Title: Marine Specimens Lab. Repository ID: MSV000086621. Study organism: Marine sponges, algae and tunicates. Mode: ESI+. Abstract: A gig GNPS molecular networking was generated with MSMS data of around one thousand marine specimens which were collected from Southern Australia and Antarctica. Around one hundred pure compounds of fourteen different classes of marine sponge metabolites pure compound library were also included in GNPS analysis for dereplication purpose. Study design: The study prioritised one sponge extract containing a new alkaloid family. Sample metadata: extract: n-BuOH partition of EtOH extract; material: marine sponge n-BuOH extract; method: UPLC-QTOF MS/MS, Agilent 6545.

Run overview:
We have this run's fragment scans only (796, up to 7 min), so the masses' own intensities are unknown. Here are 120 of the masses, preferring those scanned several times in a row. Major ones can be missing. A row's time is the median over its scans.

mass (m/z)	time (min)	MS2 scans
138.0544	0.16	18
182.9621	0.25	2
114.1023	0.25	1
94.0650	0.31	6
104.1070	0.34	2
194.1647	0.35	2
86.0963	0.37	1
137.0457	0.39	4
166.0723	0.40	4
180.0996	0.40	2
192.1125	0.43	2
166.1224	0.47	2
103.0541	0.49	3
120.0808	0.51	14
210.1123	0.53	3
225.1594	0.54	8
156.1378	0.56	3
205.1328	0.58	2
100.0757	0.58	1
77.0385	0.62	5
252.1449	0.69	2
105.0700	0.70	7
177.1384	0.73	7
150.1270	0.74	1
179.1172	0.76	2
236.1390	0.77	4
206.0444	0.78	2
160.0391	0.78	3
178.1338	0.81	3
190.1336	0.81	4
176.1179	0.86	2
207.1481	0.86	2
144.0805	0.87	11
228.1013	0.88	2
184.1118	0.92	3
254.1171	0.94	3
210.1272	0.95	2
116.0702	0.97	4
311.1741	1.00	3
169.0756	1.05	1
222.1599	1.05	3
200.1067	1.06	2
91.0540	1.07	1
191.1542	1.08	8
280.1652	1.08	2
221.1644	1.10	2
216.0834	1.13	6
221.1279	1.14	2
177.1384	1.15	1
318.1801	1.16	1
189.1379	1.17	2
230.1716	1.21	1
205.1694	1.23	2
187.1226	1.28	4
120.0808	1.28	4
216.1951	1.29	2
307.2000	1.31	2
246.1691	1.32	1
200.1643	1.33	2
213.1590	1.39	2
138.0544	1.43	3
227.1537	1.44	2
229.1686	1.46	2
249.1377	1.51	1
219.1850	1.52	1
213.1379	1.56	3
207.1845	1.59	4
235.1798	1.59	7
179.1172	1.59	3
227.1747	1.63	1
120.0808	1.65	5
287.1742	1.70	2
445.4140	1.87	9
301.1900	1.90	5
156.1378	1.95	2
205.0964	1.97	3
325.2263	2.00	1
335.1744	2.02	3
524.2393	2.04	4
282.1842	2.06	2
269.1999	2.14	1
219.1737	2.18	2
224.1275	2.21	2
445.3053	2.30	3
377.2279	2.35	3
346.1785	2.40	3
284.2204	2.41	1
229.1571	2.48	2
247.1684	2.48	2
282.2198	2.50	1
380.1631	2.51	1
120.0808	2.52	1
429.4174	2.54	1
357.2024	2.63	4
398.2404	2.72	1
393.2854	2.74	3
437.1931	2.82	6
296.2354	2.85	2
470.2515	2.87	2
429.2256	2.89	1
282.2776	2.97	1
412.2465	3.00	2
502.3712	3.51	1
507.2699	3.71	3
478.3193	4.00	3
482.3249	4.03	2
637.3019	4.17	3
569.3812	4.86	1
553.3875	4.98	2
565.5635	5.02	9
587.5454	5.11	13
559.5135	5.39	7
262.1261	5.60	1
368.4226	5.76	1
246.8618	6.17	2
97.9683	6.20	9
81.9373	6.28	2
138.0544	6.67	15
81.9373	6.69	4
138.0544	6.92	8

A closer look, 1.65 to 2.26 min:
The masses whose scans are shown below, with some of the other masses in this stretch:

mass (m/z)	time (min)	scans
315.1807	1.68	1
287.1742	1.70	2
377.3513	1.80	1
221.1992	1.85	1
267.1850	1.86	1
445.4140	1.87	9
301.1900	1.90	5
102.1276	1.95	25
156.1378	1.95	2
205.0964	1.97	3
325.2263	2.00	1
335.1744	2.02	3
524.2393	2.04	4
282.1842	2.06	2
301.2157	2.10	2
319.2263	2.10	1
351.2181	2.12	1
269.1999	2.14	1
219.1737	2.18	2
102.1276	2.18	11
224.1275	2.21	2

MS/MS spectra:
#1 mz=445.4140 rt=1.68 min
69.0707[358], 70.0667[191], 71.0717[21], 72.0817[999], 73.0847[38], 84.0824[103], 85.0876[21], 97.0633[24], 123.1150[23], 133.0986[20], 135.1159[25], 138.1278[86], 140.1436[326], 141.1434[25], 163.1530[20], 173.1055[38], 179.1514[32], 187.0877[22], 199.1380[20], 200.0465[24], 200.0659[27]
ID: [M+H]+ of C29H52N2O; best candidate, uncertain: CC(C)=CCNCCCCN(CC=C(C)C)CC1C(C)=CCC2C(C)(C)C(O)CCC12C.
Ranked candidates for C29H52N2O [M+H]+: CC(C)=CCNCCCCN(CC=C(C)C)CC1C(C)=CCC2C(C)(C)C(O)CCC12C: 0.62 | something else: 0.38
Peaks: 140.1436 = C9H18N+ | 138.1278 = C9H16N+ | 72.0817 = C4H10N+ | 69.0707 = C5H9+

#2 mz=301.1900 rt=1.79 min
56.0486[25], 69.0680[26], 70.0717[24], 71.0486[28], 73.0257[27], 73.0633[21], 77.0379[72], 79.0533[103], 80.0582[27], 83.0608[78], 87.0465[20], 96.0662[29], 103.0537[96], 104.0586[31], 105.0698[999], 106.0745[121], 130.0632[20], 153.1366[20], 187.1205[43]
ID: The ion is C18H25N2O2+.
Peaks: 105.0698 = C8H9+ | 103.0537 = C8H7+ | 83.0608 = C4H7N2+ | 79.0533 = C6H7+ | 77.0379 = C6H5+

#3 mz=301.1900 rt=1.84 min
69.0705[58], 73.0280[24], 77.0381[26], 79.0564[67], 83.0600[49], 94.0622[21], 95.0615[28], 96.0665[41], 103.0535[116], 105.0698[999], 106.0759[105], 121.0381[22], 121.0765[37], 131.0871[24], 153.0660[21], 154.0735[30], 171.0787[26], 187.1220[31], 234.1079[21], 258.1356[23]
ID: The ion is C18H25N2O2+.
Peaks: 105.0698 = C8H9+ | 103.0535 = C8H7+ | 83.0600 = C4H7N2+ | 69.0705 = C5H9+

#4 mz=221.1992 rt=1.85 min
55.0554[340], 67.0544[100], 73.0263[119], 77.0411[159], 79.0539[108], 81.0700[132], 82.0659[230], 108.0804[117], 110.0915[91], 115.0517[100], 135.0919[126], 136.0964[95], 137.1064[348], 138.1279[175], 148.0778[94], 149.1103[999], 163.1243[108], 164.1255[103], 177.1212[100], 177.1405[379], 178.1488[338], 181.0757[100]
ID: Small ions: 55.0554 C4H7+. Formula: undetermined. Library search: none.

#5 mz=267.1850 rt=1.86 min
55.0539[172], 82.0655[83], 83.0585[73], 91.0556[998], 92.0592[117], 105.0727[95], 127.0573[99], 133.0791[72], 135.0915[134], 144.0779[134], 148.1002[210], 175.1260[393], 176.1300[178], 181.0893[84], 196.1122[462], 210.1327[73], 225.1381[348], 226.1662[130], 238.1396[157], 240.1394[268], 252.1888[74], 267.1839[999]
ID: Tentative composition C18H23N2+.
Ranked candidates for C18H22N2 [M+H]+: Dibenzylpiperazine, c1ccc(CN2CCN(Cc3ccccc3)CC2)cc1: 0.46 | something else: 0.54
Peaks: 267.1839 = C18H23N2+ precursor | 225.1381 = C15H17N2+ | 196.1122 = C14H14N+ | 135.0915 = C8H11N2+ | 91.0556 = C7H7+ | 82.0655 = C5H8N+ | 55.0539 = C4H7+

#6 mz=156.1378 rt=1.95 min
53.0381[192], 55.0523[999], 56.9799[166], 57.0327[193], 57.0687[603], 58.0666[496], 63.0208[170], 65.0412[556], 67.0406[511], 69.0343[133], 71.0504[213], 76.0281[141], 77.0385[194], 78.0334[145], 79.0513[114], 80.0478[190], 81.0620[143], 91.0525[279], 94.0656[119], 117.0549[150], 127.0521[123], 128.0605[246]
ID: Tentative composition C9H18NO+. Some main peaks are unassigned, so the spectrum may be mixed.

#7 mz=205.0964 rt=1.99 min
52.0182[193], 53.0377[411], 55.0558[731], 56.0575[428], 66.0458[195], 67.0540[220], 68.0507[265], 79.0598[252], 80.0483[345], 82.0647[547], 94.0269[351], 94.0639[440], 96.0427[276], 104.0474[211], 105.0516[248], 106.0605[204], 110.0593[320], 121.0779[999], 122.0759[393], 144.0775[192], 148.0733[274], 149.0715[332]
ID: Ion C11H13N2O2+, likely [M+H]+ of C11H12N2O2; structure open. Some main peaks are unassigned, so the spectrum may be mixed.

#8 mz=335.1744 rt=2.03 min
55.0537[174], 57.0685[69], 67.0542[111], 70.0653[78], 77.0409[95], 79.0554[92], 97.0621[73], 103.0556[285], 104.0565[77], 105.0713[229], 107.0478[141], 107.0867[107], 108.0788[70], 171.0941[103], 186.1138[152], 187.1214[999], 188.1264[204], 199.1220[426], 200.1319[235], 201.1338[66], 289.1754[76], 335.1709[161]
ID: Ion C21H23N2O2+, likely [M+H]+ of C21H22N2O2; structure open.
Peaks: 199.1220 = C13H15N2+ | 187.1214 = C12H15N2+ | 107.0867 = C8H11+ | 107.0478 = C7H7O+ | 105.0713 = C8H9+ | 103.0556 = C8H7+ | 79.0554 = C6H7+ | 70.0653 = C4H8N+ | 67.0542 = C5H7+ | 57.0685 = C4H9+ | 55.0537 = C4H7+

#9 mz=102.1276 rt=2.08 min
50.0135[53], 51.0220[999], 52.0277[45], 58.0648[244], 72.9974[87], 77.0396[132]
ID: Ion C6H16N+, likely [M+H]+ of C6H15N; structure open.

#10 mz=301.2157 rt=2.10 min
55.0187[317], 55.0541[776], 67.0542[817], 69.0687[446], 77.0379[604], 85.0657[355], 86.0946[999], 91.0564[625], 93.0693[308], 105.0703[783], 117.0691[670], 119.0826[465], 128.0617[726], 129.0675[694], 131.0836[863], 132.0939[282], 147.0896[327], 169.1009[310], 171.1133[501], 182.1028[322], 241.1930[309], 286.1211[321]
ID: Small ions: 105.0703 C8H9+, 85.0657 C5H9O+, 69.0687 C5H9+, 67.0542 C5H7+, 55.0541 C4H7+, 55.0187 C3H3O+. Formula: undetermined. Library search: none.

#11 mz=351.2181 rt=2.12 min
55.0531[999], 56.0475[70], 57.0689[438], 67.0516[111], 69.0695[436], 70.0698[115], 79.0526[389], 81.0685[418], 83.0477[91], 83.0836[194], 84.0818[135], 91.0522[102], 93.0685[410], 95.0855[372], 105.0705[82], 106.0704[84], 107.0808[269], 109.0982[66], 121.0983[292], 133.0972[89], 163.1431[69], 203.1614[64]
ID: Small ions: 163.1431 C7H19N2O2+, 105.0705 C8H9+, 95.0855 C7H11+, 84.0818 C5H10N+, 69.0695 C5H9+, 57.0689 C4H9+, 55.0531 C4H7+. Formula: undetermined. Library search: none.

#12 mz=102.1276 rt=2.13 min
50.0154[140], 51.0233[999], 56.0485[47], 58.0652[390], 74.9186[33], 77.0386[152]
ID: Ion C6H16N+, likely [M+H]+ of C6H15N; structure open.

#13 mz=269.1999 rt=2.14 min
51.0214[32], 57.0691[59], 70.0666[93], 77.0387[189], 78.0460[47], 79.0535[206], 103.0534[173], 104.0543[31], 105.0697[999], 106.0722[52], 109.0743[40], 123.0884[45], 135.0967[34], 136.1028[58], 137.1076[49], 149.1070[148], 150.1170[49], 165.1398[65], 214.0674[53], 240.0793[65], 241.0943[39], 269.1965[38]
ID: Ion C18H25N2+, likely [M+H]+ of C18H24N2; structure open.
Ranked candidates for C18H24N2 [M+H]+: N,N'-bis(1-phenylethyl)ethane-1,2-diamine, CC(NCCNC(C)c1ccccc1)c1ccccc1: 0.38 | N,N'-bis(2-phenylethyl)ethane-1,2-diamine, c1ccc(CCNCCNCCc2ccccc2)cc1: 0.06 | something else: 0.56
Peaks: 165.1398 = C10H17N2+ | 149.1070 = C9H13N2+ | 137.1076 = C8H13N2+ | 105.0697 = C8H9+ | 103.0534 = C8H7+ | 79.0535 = C6H7+ | 77.0387 = C6H5+ | 70.0666 = C4H8N+ | 57.0691 = C4H9+

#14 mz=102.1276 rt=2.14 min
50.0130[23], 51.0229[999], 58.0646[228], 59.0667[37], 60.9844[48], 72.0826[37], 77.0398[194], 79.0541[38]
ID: Ion C6H16N+, likely [M+H]+ of C6H15N; structure open.

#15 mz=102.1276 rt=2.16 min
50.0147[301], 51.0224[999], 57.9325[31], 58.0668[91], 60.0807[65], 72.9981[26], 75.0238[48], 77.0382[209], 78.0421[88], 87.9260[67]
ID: The ion is C6H16N+. This scan alone may not settle the call.

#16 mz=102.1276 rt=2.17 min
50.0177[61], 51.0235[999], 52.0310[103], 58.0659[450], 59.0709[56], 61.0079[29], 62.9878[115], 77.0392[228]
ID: Ion C6H16N+, likely [M+H]+ of C6H15N; structure open.

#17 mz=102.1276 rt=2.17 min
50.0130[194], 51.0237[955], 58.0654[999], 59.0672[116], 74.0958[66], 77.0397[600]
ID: Ion C6H16N+, likely [M+H]+ of C6H15N; structure open.

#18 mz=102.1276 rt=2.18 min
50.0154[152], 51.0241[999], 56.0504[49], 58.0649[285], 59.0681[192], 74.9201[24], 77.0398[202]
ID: Ion C6H16N+, likely [M+H]+ of C6H15N; structure open.

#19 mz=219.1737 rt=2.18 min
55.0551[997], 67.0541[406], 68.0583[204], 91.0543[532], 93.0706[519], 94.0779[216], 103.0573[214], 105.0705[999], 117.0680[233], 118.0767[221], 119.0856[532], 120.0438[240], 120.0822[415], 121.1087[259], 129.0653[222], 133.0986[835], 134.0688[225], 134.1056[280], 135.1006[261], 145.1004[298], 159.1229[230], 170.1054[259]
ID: Small ions: 119.0856 C9H11+, 105.0705 C8H9+, 93.0706 C7H9+, 91.0543 C7H7+, 67.0541 C5H7+, 55.0551 C4H7+. Often a marker: 91.0543 (benzyl or tropylium); isomers are possible. Formula: undetermined. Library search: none.

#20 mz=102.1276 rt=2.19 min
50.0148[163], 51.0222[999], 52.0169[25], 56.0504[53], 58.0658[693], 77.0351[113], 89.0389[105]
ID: Ion C6H16N+, likely [M+H]+ of C6H15N; structure open.

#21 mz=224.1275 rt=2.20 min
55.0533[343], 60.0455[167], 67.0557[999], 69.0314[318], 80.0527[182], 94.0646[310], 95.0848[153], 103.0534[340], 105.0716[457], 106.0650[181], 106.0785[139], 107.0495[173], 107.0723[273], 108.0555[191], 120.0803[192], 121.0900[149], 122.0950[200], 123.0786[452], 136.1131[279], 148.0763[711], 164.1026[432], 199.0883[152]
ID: Tentative composition C12H18NO3+.
Peaks: 148.0763 = C9H10NO+ | 136.1131 = C9H14N+ | 122.0950 = C8H12N+ | 120.0803 = C8H10N+ | 107.0495 = C7H7O+ | 106.0650 = C7H8N+ | 103.0534 = C8H7+ | 95.0848 = C7H11+ | 94.0646 = C6H8N+ | 60.0455 = C2H6NO+ | 55.0533 = C4H7+

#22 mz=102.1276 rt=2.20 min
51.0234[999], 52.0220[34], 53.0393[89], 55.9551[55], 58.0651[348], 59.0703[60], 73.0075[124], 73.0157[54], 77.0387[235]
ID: Ion C6H16N+, likely [M+H]+ of C6H15N; structure open.

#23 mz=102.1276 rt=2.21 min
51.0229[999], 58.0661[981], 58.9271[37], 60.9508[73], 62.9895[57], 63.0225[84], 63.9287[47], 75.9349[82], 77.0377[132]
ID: Ion C6H16N+, likely [M+H]+ of C6H15N; structure open.

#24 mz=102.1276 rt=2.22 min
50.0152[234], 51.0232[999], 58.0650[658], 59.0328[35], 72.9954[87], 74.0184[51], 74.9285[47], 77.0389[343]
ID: Ion C6H16N+, likely [M+H]+ of C6H15N; structure open.

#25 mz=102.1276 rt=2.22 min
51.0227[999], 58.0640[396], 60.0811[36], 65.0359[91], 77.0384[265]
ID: Ion C6H16N+, likely [M+H]+ of C6H15N; structure open.

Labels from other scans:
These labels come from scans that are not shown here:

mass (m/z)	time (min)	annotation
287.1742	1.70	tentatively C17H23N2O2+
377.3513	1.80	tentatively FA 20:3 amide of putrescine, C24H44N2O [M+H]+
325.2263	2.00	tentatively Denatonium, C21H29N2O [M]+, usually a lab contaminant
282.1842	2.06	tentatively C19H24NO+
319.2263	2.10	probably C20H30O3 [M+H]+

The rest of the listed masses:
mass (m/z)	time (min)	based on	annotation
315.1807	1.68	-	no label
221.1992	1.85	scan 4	no label
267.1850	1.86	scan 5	tentatively C18H23N2+
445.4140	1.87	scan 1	tentatively CC(C)=CCNCCCCN(CC=C(C)C)CC1C(C)=CCC2C(C)(C)C(O)CCC12C, C29H52N2O [M+H]+
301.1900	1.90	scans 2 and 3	C18H25N2O2+
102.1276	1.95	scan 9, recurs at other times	probably C6H15N [M+H]+ (perhaps background, or a peak's tail)
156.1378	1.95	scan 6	tentatively C9H18NO+ (the spectrum may be mixed)
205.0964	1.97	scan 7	probably C11H12N2O2 [M+H]+ (the spectrum may be mixed)
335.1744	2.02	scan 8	probably C21H22N2O2 [M+H]+
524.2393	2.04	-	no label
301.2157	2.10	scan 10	no label
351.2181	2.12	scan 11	no label
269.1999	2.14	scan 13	probably C18H24N2 [M+H]+
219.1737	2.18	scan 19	no label
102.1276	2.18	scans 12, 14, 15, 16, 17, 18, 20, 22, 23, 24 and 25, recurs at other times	probably C6H15N [M+H]+ (perhaps background, or a peak's tail)
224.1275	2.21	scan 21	tentatively C12H18NO3+